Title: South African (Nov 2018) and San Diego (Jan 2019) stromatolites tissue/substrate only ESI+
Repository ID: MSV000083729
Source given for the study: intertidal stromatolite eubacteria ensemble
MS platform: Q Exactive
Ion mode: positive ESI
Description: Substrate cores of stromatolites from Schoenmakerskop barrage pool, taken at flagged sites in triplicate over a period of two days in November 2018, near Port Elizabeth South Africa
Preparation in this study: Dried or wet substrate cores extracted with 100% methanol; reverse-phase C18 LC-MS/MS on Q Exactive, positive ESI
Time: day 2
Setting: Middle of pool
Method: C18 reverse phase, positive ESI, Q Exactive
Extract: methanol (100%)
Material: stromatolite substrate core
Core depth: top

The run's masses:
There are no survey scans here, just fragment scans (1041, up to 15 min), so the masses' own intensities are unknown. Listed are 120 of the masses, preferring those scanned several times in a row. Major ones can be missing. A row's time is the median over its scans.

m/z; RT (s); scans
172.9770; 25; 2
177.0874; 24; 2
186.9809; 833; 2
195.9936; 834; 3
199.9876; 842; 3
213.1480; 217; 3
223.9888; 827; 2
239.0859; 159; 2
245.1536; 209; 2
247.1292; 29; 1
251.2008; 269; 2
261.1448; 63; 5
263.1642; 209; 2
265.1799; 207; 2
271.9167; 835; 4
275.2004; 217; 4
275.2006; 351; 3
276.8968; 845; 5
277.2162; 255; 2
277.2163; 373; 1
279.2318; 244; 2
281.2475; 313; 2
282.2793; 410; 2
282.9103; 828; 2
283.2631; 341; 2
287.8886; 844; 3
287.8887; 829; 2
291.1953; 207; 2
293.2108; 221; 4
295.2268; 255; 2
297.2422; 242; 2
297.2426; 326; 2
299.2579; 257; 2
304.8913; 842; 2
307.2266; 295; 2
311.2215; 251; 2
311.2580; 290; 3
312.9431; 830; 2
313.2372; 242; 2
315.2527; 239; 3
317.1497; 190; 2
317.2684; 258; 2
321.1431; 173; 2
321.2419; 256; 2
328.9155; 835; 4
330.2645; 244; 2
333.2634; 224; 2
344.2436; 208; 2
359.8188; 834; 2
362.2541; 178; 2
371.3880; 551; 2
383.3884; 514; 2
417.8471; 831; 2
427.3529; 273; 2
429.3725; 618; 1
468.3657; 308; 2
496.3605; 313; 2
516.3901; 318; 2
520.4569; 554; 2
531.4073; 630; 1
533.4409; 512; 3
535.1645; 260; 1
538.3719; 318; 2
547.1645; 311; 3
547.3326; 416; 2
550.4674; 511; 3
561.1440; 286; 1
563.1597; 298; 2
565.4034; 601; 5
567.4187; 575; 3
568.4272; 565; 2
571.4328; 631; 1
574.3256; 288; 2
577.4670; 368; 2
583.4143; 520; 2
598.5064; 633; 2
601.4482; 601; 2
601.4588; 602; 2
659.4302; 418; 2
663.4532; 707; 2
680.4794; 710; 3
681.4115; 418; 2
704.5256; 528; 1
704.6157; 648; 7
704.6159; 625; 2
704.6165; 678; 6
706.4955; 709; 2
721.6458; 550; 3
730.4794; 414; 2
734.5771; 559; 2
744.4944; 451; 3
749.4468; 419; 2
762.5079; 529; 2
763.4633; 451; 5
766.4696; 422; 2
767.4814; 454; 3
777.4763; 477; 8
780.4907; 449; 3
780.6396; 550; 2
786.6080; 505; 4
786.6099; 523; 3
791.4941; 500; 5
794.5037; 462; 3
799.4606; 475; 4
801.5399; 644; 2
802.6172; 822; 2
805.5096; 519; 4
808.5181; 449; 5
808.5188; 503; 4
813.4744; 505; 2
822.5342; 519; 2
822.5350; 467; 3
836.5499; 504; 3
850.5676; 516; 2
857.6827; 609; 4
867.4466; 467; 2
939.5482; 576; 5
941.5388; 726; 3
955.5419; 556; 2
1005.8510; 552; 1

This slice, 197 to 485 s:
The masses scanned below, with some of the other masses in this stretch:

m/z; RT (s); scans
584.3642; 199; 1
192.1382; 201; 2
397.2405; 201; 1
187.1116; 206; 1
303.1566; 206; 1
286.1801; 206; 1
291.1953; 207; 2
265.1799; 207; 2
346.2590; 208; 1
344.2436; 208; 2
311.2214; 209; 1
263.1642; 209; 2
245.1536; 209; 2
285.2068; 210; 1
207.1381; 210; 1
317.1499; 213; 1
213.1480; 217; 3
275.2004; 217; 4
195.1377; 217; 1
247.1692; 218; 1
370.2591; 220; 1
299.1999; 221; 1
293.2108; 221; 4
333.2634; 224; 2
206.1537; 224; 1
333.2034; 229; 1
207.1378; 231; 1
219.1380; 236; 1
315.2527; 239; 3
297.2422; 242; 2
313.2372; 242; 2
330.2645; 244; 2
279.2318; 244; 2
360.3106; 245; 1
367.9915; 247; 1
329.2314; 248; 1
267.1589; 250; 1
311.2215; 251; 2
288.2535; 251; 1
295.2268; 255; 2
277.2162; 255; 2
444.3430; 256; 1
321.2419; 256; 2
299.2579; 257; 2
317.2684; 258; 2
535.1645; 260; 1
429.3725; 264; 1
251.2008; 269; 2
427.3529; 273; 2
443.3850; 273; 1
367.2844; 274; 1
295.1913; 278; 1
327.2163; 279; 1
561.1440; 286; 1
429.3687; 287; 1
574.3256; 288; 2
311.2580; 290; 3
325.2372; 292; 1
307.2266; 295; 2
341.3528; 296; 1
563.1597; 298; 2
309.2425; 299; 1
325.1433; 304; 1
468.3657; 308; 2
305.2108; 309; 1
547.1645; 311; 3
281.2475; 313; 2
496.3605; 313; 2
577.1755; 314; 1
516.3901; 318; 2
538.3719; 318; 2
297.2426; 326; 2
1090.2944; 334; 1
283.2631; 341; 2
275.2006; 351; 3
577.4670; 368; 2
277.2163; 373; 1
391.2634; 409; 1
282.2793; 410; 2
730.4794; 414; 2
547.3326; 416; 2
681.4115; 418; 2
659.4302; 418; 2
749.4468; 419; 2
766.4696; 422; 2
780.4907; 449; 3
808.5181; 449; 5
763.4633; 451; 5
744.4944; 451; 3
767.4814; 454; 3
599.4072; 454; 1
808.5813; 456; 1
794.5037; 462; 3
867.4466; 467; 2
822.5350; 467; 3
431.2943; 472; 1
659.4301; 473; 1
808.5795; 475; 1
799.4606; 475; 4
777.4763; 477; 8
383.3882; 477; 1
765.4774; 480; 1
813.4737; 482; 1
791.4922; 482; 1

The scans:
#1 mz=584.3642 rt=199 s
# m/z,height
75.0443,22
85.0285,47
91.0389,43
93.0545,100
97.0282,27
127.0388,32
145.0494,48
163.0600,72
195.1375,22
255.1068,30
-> Likely formula C27H50O12 ([M+NH4]+, ion C27H54NO12+). (p = 0.98).
Peak formulas, by exact mass: 75.0443 C3H7O2+; 85.0285 C4H5O2+; 91.0389 C3H7O3+; 93.0545 C3H9O3+; 97.0282 C5H5O2+; 127.0388 C6H7O3+; 145.0494 C6H9O4+; 163.0600 C6H11O5+; 195.1375 C12H19O2+; 255.1068 C9H19O8+

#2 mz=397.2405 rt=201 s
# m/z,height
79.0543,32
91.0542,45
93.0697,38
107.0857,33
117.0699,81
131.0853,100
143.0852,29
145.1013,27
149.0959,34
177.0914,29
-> The ion is best explained as C22H37O4S+.
Peak formulas, by exact mass: 79.0543 C6H7+; 91.0542 C7H7+; 93.0697 C7H9+; 107.0857 C8H11+; 117.0699 C9H9+; 131.0853 C10H11+; 143.0852 C11H11+; 145.1013 C11H13+; 149.0959 C10H13O+; 177.0914 C11H13O2+

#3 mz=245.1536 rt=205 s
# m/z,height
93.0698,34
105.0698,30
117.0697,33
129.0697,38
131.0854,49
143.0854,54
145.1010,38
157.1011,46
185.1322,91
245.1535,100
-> Composition C16H21O2+; not identified further. (p = 1.00).
Peak formulas, by exact mass: 93.0698 C7H9+; 105.0698 C8H9+; 117.0697 C9H9+; 129.0697 C10H9+; 131.0854 C10H11+; 143.0854 C11H11+; 145.1010 C11H13+; 157.1011 C12H13+ loss of C4H8O2; 185.1322 C14H17+ loss of C2H4O2; 245.1535 C16H21O2+ precursor

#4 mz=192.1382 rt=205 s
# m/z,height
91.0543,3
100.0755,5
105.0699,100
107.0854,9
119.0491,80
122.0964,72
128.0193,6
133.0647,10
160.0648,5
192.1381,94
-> Likely formula C12H17NO ([M+H]+, ion C12H18NO+). This scan alone may not settle the call. (p = 0.90).
Ranked candidates for C12H17NO [M+H]+: N-Phenethylisobutyramide, CC(C)C(=O)NCCc1ccccc1, p=0.15; C4 0 N-Acyl 2-phenylethylamine, CCCC(=O)NCCc1ccccc1, p=0.06; not listed, p=0.79
Peak formulas, by exact mass: 100.0755 C5H10NO+ loss of C7H8; 105.0699 C8H9+ loss of C4H9NO; 107.0854 C8H11+ loss of C4H7NO; 119.0491 C8H7O+ loss of C4H11N; 122.0964 C8H12N+ loss of C4H6O; 133.0647 C9H9O+ loss of C3H9N; 192.1381 C12H18NO+ precursor

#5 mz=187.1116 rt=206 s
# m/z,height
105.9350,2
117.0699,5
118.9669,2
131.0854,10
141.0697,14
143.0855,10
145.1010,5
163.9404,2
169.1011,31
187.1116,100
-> Composition C13H15O+; not identified further. (p = 0.99).
Peak formulas, by exact mass: 117.0699 C9H9+ loss of C4H6O; 131.0854 C10H11+ loss of C3H4O; 141.0697 C11H9+ loss of C2H6O; 143.0855 C11H11+ loss of C2H4O; 145.1010 C11H13+ loss of C2H2O; 169.1011 C13H13+ loss of H2O; 187.1116 C13H15O+ precursor

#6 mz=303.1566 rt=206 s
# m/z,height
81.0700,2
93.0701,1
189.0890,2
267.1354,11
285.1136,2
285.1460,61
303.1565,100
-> Likely formula C16H24O4 ([M+Na]+, ion C16H24NaO4+). (p = 0.98).
Peak formulas, by exact mass: 285.1460 C16H22NaO3+ loss of H2O; 303.1565 C16H24NaO4+ precursor

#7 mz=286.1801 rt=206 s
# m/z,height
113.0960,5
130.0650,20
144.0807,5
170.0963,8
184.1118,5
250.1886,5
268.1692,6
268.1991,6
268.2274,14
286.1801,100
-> Composition C18H24NO2+; not identified further. (p = 0.93).
Peak formulas, by exact mass: 113.0960 C7H13O+; 130.0650 C9H8N+; 144.0807 C10H10N+; 170.0963 C12H12N+; 184.1118 C13H14N+; 268.1692 C18H22NO+ loss of H2O; 286.1801 C18H24NO2+ precursor

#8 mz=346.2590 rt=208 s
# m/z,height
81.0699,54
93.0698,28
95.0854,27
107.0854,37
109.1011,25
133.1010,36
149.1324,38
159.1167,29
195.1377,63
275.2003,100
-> Likely formula C18H32O5 ([M+NH4]+, ion C18H36NO5+). (p = 0.98). Class: Fatty Acyls.
Peak formulas, by exact mass: 81.0699 C6H9+; 93.0698 C7H9+; 95.0854 C7H11+; 107.0854 C8H11+; 109.1011 C8H13+; 133.1010 C10H13+; 149.1324 C11H17+; 159.1167 C12H15+; 275.2003 C18H27O2+

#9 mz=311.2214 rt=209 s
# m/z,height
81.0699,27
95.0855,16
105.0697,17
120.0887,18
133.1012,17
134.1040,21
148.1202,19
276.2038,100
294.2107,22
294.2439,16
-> Tentative composition C18H31O4+. Some main peaks are unassigned, so the spectrum may be mixed.

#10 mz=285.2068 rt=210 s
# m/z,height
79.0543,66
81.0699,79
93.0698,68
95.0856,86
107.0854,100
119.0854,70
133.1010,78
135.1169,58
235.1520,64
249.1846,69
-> Composition C16H29O4+; not identified further. (p = 1.00).
Peak formulas, by exact mass: 79.0543 C6H7+; 81.0699 C6H9+; 93.0698 C7H9+; 95.0856 C7H11+; 107.0854 C8H11+; 119.0854 C9H11+; 133.1010 C10H13+; 135.1169 C10H15+; 249.1846 C16H25O2+ loss of 2 H2O

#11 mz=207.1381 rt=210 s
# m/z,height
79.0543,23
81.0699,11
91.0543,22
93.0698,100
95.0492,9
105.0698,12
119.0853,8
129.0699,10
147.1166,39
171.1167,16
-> Composition C13H19O2+; not identified further. (p = 1.00).
Peak formulas, by exact mass: 79.0543 C6H7+; 81.0699 C6H9+; 91.0543 C7H7+; 93.0698 C7H9+; 95.0492 C6H7O+; 105.0698 C8H9+; 119.0853 C9H11+ loss of C4H8O2; 129.0699 C10H9+; 147.1166 C11H15+ loss of C2H4O2; 171.1167 C13H15+ loss of 2 H2O

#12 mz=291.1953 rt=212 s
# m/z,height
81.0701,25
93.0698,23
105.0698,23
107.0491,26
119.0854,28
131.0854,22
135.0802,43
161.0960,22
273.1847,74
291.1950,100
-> Composition C18H27O3+; not identified further. (p = 1.00).
Peak formulas, by exact mass: 81.0701 C6H9+; 93.0698 C7H9+; 105.0698 C8H9+; 107.0491 C7H7O+; 119.0854 C9H11+; 131.0854 C10H11+; 135.0802 C9H11O+; 161.0960 C11H13O+; 273.1847 C18H25O2+ loss of H2O; 291.1950 C18H27O3+ precursor

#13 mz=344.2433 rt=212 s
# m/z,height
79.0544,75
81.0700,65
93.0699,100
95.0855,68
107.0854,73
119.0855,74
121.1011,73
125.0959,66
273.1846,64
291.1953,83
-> Composition C18H34NO5+; not identified further. (p = 1.00).
Peak formulas, by exact mass: 79.0544 C6H7+; 81.0700 C6H9+; 93.0699 C7H9+; 95.0855 C7H11+; 107.0854 C8H11+; 119.0855 C9H11+; 121.1011 C9H13+; 125.0959 C8H13O+; 273.1846 C18H25O2+; 291.1953 C18H27O3+ loss of 2 H2O + NH3

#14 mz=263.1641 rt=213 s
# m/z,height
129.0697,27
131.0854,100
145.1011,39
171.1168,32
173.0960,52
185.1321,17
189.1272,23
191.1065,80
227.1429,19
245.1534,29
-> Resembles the [M+H]+ spectrum of parthenolide (C=C1C(=O)OC2C1CCC(C)=CCCC1(C)OC21, m/z 249.1485); the precursor differs by +CH2. Formula C16H22O3, [M+H]+. Treat the relationship as a lead only.
Peak formulas, by exact mass: 129.0697 C10H9+; 131.0854 C10H11+; 145.1011 C11H13+; 171.1168 C13H15+ loss of C3H8O3; 173.0960 C12H13O+ loss of C4H10O2; 185.1321 C14H17+ loss of C2H6O3; 189.1272 C13H17O+ loss of C3H6O2; 191.1065 C12H15O2+ loss of C4H8O; 227.1429 C16H19O+ loss of 2 H2O; 245.1534 C16H21O2+ loss of H2O

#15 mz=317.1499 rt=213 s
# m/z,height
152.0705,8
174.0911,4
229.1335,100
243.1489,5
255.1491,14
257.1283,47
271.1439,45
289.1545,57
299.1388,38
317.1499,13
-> Likely formula C17H20N2O4 ([M+H]+, ion C17H21N2O4+). (p = 0.86). Class: Tetrapyrroles and derivatives.
Ranked candidates for C17H20N2O4 [M+H]+: CCC1=C(C)C(=O)NC1=Cc1[nH]c(C=O)c(CCC(=O)O)c1C (in silico), p=0.11; CCC1=C(C)C(=Cc2[nH]c(C=O)c(CCC(=O)O)c2C)NC1=O (in silico), p=0.05; not listed, p=0.84
Peak formulas, by exact mass: 152.0705 C8H10NO2+; 229.1335 C14H17N2O+ loss of C3H4O3; 243.1489 C15H19N2O+ loss of C2H2O3; 255.1491 C16H19N2O+ loss of CH2O3; 257.1283 C15H17N2O2+ loss of C2H4O2; 271.1439 C16H19N2O2+ loss of CH2O2; 289.1545 C16H21N2O3+ loss of CO; 299.1388 C17H19N2O3+ loss of H2O; 317.1499 C17H21N2O4+ precursor

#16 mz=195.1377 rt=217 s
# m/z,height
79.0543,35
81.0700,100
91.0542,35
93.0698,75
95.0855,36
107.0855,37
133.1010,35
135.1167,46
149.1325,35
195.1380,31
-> Composition C12H19O2+; not identified further. (p = 1.00).
Peak formulas, by exact mass: 79.0543 C6H7+; 81.0700 C6H9+; 91.0542 C7H7+; 93.0698 C7H9+; 95.0855 C7H11+; 107.0855 C8H11+ loss of C4H8O2; 133.1010 C10H13+ loss of C2H6O2; 135.1167 C10H15+ loss of C2H4O2; 149.1325 C11H17+ loss of CH2O2; 195.1380 C12H19O2+ precursor

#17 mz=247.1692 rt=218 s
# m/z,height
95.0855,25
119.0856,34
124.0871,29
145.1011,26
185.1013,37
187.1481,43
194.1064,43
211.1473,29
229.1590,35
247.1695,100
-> Composition C16H23O2+; not identified further. (p = 0.99).
Peak formulas, by exact mass: 95.0855 C7H11+; 119.0856 C9H11+; 145.1011 C11H13+; 187.1481 C14H19+ loss of C2H4O2; 211.1473 C16H19+ loss of 2 H2O; 229.1590 C16H21O+ loss of H2O; 247.1695 C16H23O2+ precursor

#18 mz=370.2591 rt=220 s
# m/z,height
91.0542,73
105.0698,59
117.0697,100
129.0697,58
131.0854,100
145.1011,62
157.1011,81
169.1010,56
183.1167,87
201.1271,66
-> Likely formula C20H32O5 ([M+NH4]+, ion C20H36NO5+). (p = 0.99).
Peak formulas, by exact mass: 91.0542 C7H7+; 105.0698 C8H9+; 117.0697 C9H9+; 129.0697 C10H9+; 131.0854 C10H11+; 145.1011 C11H13+; 157.1011 C12H13+; 169.1010 C13H13+; 183.1167 C14H15+; 201.1271 C14H17O+

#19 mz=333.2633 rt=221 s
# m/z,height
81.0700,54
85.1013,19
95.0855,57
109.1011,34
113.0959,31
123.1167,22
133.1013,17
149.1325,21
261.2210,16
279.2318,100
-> Likely formula C18H36O5 ([M+H]+, ion C18H37O5+). (p = 0.96). Class: Fatty Acyls.
Ranked candidates for C18H36O5 [M+H]+: CCCCCC(O)C(O)CC(O)CCCCCCCCC(=O)O (in silico), p=0.05; 9,10,13-trihydroxystearic acid, CCCCCC(O)CCC(O)C(O)CCCCCCCC(=O)O, p=0.04; 9,12,13-trihydroxyoctadecanoic acid, CCCCCC(O)C(O)CCC(O)CCCCCCCC(=O)O (in silico), p=0.03; not listed, p=0.88
Peak formulas, by exact mass: 81.0700 C6H9+; 85.1013 C6H13+; 95.0855 C7H11+; 109.1011 C8H13+; 113.0959 C7H13O+; 123.1167 C9H15+; 133.1013 C10H13+; 149.1325 C11H17+; 261.2210 C18H29O+; 279.2318 C18H31O2+ loss of 3 H2O

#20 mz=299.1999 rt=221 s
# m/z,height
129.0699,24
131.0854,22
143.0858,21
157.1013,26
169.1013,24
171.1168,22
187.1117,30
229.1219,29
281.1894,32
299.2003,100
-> Composition C20H27O2+; not identified further. (p = 1.00).
Peak formulas, by exact mass: 129.0699 C10H9+; 131.0854 C10H11+; 143.0858 C11H11+; 157.1013 C12H13+; 169.1013 C13H13+; 171.1168 C13H15+; 187.1117 C13H15O+; 229.1219 C15H17O2+ loss of C5H10; 281.1894 C20H25O+ loss of H2O; 299.2003 C20H27O2+ precursor

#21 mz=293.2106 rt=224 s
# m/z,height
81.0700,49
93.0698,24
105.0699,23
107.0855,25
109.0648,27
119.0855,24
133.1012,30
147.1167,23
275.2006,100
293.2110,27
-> Composition C18H29O3+; not identified further. (p = 1.00).
Ranked candidates for C18H28O3 [M+H]+: FA 18:4+1O, CCC=CCC1C(=O)C=CC1CCCCCCCC(=O)O, p=0.09; not listed, p=0.91
Peak formulas, by exact mass: 81.0700 C6H9+; 93.0698 C7H9+; 105.0699 C8H9+; 107.0855 C8H11+; 109.0648 C7H9O+; 119.0855 C9H11+; 133.1012 C10H13+; 147.1167 C11H15+; 275.2006 C18H27O2+ loss of H2O; 293.2110 C18H29O3+ precursor

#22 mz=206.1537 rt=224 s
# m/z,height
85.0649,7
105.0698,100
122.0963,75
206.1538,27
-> Likely formula C13H19NO ([M+H]+, ion C13H20NO+). (p = 1.00). Class: Fatty Acyls.
Ranked candidates for C13H19NO [M+H]+: N-(2-phenylethyl)pentanamide, CCCCC(=O)NCCc1ccccc1, p=0.19; 3-methyl-n-(2-phenylethyl)butanamide, CC(C)CC(=O)NCCc1ccccc1, p=0.19; 2-Methylbutyric acid 2-phenylethylamide, CCC(C)C(=O)NCCc1ccccc1, p=0.03; not listed, p=0.59
Peak formulas, by exact mass: 85.0649 C5H9O+; 105.0698 C8H9+; 122.0963 C8H12N+ loss of C5H8O; 206.1538 C13H20NO+ precursor

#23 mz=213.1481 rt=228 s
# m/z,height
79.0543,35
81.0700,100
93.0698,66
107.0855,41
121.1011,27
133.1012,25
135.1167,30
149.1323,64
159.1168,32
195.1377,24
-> Composition C12H21O3+; not identified further. (p = 1.00).
Peak formulas, by exact mass: 79.0543 C6H7+; 81.0700 C6H9+; 93.0698 C7H9+; 107.0855 C8H11+; 121.1011 C9H13+ loss of C3H8O3; 133.1012 C10H13+; 135.1167 C10H15+ loss of C2H6O3; 149.1323 C11H17+ loss of CH2O2 + H2O; 159.1168 C12H15+ loss of 3 H2O; 195.1377 C12H19O2+ loss of H2O

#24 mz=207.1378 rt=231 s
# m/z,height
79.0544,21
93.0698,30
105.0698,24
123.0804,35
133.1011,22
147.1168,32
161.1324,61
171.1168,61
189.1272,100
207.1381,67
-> Composition C13H19O2+; not identified further. (p = 1.00).
Peak formulas, by exact mass: 79.0544 C6H7+; 93.0698 C7H9+; 105.0698 C8H9+; 123.0804 C8H11O+ loss of C5H8O; 133.1011 C10H13+ loss of C3H6O2; 147.1168 C11H15+ loss of C2H4O2; 161.1324 C12H17+ loss of CH2O2; 171.1168 C13H15+ loss of 2 H2O; 189.1272 C13H17O+ loss of H2O; 207.1381 C13H19O2+ precursor

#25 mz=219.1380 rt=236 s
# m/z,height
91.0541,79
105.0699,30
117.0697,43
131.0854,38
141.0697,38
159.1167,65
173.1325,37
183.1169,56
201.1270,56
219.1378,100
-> Composition C14H19O2+; not identified further. (p = 1.00).
Peak formulas, by exact mass: 91.0541 C7H7+; 105.0699 C8H9+; 117.0697 C9H9+; 131.0854 C10H11+ loss of C4H8O2; 141.0697 C11H9+; 159.1167 C12H15+ loss of C2H4O2; 173.1325 C13H17+ loss of CH2O2; 183.1169 C14H15+ loss of 2 H2O; 201.1270 C14H17O+ loss of H2O; 219.1378 C14H19O2+ precursor

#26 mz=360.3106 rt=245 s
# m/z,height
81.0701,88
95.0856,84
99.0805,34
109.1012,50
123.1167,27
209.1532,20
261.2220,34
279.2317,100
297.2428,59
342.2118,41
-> Likely formula C20H38O4 ([M+NH4]+, ion C20H42NO4+). (p = 0.85).
Peak formulas, by exact mass: 81.0701 C6H9+; 95.0856 C7H11+; 99.0805 C6H11O+; 109.1012 C8H13+; 123.1167 C9H15+; 261.2220 C18H29O+; 279.2317 C18H31O2+; 297.2428 C18H33O3+

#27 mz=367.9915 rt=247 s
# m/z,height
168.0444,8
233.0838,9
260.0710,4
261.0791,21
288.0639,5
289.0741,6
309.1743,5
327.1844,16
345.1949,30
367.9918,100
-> Tentative composition C18H11BrNO3+.

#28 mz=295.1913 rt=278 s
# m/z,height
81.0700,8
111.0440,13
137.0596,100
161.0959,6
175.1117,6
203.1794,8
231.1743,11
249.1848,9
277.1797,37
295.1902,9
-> Likely formula C17H26O4 ([M+H]+, ion C17H27O4+). (p = 0.85).
Peak formulas, by exact mass: 81.0700 C6H9+; 111.0440 C6H7O2+; 137.0596 C8H9O2+; 161.0959 C11H13O+; 175.1117 C12H15O+; 203.1794 C15H23+ loss of C2H4O4; 231.1743 C16H23O+ loss of CH2O2 + H2O; 249.1848 C16H25O2+ loss of CH2O2; 277.1797 C17H25O3+ loss of H2O; 295.1902 C17H27O4+ precursor

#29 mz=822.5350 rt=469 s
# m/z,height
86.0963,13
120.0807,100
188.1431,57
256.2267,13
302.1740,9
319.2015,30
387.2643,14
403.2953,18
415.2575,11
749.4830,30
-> Small ions: 120.0807 C8H10N+, 86.0963 C5H12N+.

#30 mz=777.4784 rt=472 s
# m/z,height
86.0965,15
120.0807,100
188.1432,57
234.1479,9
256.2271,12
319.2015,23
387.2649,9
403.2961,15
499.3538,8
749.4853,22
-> Likely formula C44H64N4O8 ([M+H]+, ion C44H65N4O8+). (p = 0.81). Class: Peptidomimetics.
Peak formulas, by exact mass: 86.0965 C5H12N+; 120.0807 C8H10N+; 188.1432 C13H18N+; 234.1479 C14H20NO2+; 256.2271 C15H30NO2+; 319.2015 C18H27N2O3+; 387.2649 C23H35N2O3+; 403.2961 C24H39N2O3+; 499.3538 C30H47N2O4+; 749.4853 C43H65N4O7+ loss of CO

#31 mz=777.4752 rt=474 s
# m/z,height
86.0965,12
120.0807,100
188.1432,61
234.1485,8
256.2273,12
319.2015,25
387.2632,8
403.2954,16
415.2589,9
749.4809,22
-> Likely formula C44H64N4O8 ([M+H]+, ion C44H65N4O8+). (p = 0.81). Class: Peptidomimetics.
Peak formulas, by exact mass: 86.0965 C5H12N+; 120.0807 C8H10N+; 188.1432 C13H18N+; 234.1485 C14H20NO2+; 256.2273 C15H30NO2+; 319.2015 C18H27N2O3+; 387.2632 C23H35N2O3+; 403.2954 C24H39N2O3+; 415.2589 C24H35N2O4+

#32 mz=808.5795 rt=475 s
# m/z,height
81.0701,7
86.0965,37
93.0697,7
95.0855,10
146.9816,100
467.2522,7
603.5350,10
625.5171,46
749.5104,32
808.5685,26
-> Likely formula C44H84NO8P ([M+Na]+, ion C44H84NNaO8P+). (p = 0.72). Class: Glycerophospholipids.
Peak formulas, by exact mass: 81.0701 C6H9+; 86.0965 C5H12N+; 93.0697 C7H9+; 95.0855 C7H11+; 146.9816 C2H5NaO4P+; 467.2522 C23H41NaO6P+; 603.5350 C39H71O4+; 749.5104 C41H75NaO8P+ loss of C3H9N

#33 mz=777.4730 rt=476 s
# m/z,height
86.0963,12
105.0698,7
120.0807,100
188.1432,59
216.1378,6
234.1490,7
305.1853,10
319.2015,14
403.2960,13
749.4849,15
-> Small ions: 120.0807 C8H10N+, 105.0698 C8H9+, 86.0963 C5H12N+.

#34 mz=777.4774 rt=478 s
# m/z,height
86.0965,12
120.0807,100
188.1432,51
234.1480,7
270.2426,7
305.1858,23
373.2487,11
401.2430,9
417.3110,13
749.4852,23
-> Likely formula C44H64N4O8 ([M+H]+, ion C44H65N4O8+). This scan alone may not settle the call. (p = 0.72).
Peak formulas, by exact mass: 86.0965 C5H12N+; 120.0807 C8H10N+; 188.1432 C13H18N+; 234.1480 C14H20NO2+; 270.2426 C16H32NO2+; 305.1858 C17H25N2O3+; 373.2487 C22H33N2O3+; 401.2430 C23H33N2O4+; 417.3110 C25H41N2O3+; 749.4852 C43H65N4O7+ loss of CO

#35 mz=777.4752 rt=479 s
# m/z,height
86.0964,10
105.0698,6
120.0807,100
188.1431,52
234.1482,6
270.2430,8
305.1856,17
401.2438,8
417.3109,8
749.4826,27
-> Small ions: 120.0807 C8H10N+, 105.0698 C8H9+, 86.0964 C5H12N+.

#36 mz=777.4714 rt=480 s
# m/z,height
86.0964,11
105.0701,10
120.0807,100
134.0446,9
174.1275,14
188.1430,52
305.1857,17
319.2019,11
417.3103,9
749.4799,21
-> Small ions: 174.1275 C12H16N+, 120.0807 C8H10N+, 105.0701 C8H9+, 86.0964 C5H12N+.

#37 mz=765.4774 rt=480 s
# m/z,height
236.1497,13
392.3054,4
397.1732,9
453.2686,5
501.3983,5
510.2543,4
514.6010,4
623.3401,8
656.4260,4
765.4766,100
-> Likely formula C41H66N4O8 ([M+Na]+, ion C41H66N4NaO8+). (p = 0.88). Class: Peptidomimetics. This ion alone may not settle the call.
Peak formulas, by exact mass: 236.1497 C10H22NO5+; 392.3054 C26H38N3+; 397.1732 C20H26N2NaO5+; 453.2686 C20H38N4NaO6+; 501.3983 C24H54N4NaO5+; 623.3401 C32H48N4NaO7+; 765.4766 C41H66N4NaO8+ precursor

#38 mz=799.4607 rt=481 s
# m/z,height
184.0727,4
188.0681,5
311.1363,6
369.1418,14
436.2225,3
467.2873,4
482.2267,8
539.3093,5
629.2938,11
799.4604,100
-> Appears at about the same time as scan 30, and together they fit one molecule, C44H64N4O8, as [M+H]+ there and [M+Na]+ here. That would make the ion C44H64N4NaO8+.
Peak formulas, by exact mass: 188.0681 C9H11NNaO2+; 311.1363 C16H20N2NaO3+; 369.1418 C18H22N2NaO5+; 436.2225 C25H30N3O4+; 629.2938 C33H42N4NaO7+; 799.4604 C44H64N4NaO8+ precursor

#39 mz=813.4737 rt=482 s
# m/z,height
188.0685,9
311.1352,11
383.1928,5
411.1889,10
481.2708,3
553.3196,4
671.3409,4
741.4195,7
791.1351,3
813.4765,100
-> Tentative composition C45H66N4NaO8+. This ion alone may not settle the call. (p = 0.62).
Peak formulas, by exact mass: 188.0685 C9H11NNaO2+; 311.1352 C13H19N4O5+; 411.1889 C21H28N2NaO5+; 553.3196 C25H46N4NaO8+; 671.3409 C36H48N4NaO7+; 813.4765 C45H66N4NaO8+ precursor

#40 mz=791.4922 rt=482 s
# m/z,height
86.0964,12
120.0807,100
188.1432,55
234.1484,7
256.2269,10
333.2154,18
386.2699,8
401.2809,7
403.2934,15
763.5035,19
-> Likely formula C45H66N4O8 ([M+H]+, ion C45H67N4O8+). (p = 0.70).
Peak formulas, by exact mass: 86.0964 C5H12N+; 120.0807 C8H10N+; 188.1432 C13H18N+; 234.1484 C14H20NO2+; 256.2269 C15H30NO2+; 386.2699 C24H36NO3+; 401.2809 C24H37N2O3+

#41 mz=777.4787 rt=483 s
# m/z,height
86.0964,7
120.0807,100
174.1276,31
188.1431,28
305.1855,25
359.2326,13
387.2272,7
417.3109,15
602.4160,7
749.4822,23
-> Tentative composition C44H65N4O8+. (p = 0.60).
Peak formulas, by exact mass: 86.0964 C5H12N+; 120.0807 C8H10N+; 174.1276 C12H16N+; 188.1431 C13H18N+; 305.1855 C17H25N2O3+; 359.2326 C21H31N2O3+; 387.2272 C22H31N2O4+; 417.3109 C25H41N2O3+; 602.4160 C34H56N3O6+; 749.4822 C43H65N4O7+ loss of CO

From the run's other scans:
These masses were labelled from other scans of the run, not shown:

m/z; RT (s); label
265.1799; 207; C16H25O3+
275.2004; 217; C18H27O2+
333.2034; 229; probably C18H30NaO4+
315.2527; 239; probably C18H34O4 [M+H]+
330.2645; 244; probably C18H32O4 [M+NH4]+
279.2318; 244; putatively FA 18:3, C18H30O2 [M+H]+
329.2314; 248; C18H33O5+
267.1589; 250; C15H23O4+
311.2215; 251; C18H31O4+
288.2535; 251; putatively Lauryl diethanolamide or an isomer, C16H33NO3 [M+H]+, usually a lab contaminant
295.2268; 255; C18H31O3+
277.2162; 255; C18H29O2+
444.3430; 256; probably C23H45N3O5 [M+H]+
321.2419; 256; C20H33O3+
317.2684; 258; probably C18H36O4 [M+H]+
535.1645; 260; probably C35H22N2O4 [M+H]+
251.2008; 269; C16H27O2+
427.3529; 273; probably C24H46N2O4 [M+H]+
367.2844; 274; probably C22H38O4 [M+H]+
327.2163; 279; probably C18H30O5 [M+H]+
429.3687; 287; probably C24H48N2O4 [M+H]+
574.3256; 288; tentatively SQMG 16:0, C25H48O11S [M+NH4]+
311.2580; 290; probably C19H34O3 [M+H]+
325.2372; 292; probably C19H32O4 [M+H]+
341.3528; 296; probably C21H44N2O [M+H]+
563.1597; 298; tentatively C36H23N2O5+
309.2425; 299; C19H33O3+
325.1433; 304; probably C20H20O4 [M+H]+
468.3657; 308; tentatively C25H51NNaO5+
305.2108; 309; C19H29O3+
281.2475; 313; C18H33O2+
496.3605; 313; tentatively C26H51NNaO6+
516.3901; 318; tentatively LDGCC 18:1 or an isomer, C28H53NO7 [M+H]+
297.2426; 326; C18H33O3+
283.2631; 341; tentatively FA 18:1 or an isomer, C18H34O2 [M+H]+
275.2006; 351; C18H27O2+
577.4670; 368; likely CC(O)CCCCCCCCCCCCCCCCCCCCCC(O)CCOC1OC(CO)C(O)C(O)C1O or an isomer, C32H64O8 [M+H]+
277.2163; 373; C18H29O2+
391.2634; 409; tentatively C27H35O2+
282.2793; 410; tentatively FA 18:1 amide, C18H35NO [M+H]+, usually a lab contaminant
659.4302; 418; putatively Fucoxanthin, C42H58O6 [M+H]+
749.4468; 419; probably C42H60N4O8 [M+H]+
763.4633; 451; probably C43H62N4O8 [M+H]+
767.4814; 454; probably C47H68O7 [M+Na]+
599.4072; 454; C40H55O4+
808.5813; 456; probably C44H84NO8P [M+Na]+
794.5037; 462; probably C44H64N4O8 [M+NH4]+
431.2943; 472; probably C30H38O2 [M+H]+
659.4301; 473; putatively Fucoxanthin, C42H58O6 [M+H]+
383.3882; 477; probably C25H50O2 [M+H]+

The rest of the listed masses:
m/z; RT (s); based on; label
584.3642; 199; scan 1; probably C27H50O12 [M+NH4]+
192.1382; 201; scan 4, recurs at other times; probably C12H17NO [M+H]+ (perhaps background, or a peak's tail)
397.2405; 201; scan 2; C22H37O4S+
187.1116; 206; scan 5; C13H15O+
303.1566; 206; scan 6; probably C16H24O4 [M+Na]+
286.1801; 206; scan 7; C18H24NO2+
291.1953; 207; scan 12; C18H27O3+
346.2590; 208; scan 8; probably C18H32O5 [M+NH4]+
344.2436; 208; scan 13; C18H34NO5+
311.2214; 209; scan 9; tentatively C18H31O4+ (the spectrum may be mixed)
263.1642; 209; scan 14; probably C16H22O3 [M+H]+
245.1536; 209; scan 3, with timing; probably [M+H-H2O]+ of the molecule that gives 263.1642 (C16H22O3)
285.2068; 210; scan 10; C16H29O4+
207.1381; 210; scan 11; C13H19O2+
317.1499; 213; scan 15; probably C17H20N2O4 [M+H]+
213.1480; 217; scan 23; C12H21O3+
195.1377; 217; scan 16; C12H19O2+
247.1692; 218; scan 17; C16H23O2+
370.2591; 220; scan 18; probably C20H32O5 [M+NH4]+
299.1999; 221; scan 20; C20H27O2+
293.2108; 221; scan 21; C18H29O3+
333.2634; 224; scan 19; probably C18H36O5 [M+H]+
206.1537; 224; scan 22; probably C13H19NO [M+H]+
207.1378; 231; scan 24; C13H19O2+
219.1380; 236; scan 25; C14H19O2+
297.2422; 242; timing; probably [M+H-H2O]+ of the molecule that gives 315.2527 (C18H34O4)
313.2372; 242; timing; probably [M+H]+ of the molecule that gives 330.2645 (C18H32O4)
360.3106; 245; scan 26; probably C20H38O4 [M+NH4]+
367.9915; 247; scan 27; tentatively C18H11BrNO3+
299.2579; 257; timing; probably [M+H-H2O]+ of the molecule that gives 317.2684 (C18H36O4)
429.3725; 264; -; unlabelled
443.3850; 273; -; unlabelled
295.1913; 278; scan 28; probably C17H26O4 [M+H]+
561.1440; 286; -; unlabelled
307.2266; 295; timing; probably [M+H-H2O]+ of the molecule that gives 325.2372 (C19H32O4)
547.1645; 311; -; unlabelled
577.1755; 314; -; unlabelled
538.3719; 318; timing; probably [M+Na]+ of the molecule that gives 516.3901 (tentatively LDGCC 18:1 or an isomer)
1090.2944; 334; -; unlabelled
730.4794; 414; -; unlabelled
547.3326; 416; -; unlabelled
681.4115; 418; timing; probably [M+Na]+ of the molecule that gives 659.4302 (putatively Fucoxanthin)
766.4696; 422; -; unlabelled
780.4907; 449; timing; probably [M+NH4]+ of the molecule that gives 763.4633 (C43H62N4O8)
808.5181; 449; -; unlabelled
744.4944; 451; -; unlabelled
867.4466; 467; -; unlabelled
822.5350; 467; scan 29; unlabelled
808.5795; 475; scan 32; probably C44H84NO8P [M+Na]+
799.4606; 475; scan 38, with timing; probably [M+Na]+ of the molecule that gives 777.4763 (C44H64N4O8)
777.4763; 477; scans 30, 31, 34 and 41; probably C44H64N4O8 [M+H]+
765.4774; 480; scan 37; probably C41H66N4O8 [M+Na]+
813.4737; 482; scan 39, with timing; probably [M+Na]+ of the molecule that gives 791.4922 (C45H66N4O8)
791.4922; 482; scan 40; probably C45H66N4O8 [M+H]+

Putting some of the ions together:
- At 209 s, 2 masses probably come from one molecule, C16H22O3: 263.1642 [M+H]+ and 245.1536 [M+H-H2O]+.
- At 239 s, 2 masses probably come from one molecule, C18H34O4: 315.2527 [M+H]+ and 297.2422 [M+H-H2O]+.
- At 244 s, 2 masses probably come from one molecule, C18H32O4: 330.2645 [M+NH4]+ and 313.2372 [M+H]+.
- At 258 s, 2 masses probably come from one molecule, C18H36O4: 317.2684 [M+H]+ and 299.2579 [M+H-H2O]+.
- At 292 s, 2 masses probably come from one molecule, C19H32O4: 325.2372 [M+H]+ and 307.2266 [M+H-H2O]+.
- At 318 s, 2 masses probably come from one molecule, tentatively LDGCC 18:1 or an isomer (C28H53NO7): 516.3901 [M+H]+ and 538.3719 [M+Na]+.
- At 418 s, 2 masses probably come from one molecule, putatively Fucoxanthin (C42H58O6): 659.4302 [M+H]+ and 681.4115 [M+Na]+.
- At 451 s, 2 masses probably come from one molecule, C43H62N4O8: 763.4633 [M+H]+ and 780.4907 [M+NH4]+.
- At 477 s, 2 masses probably come from one molecule, C44H64N4O8: 777.4763 [M+H]+ and 799.4606 [M+Na]+.
- At 482 s, 2 masses probably come from one molecule, C45H66N4O8: 791.4922 [M+H]+ and 813.4737 [M+Na]+.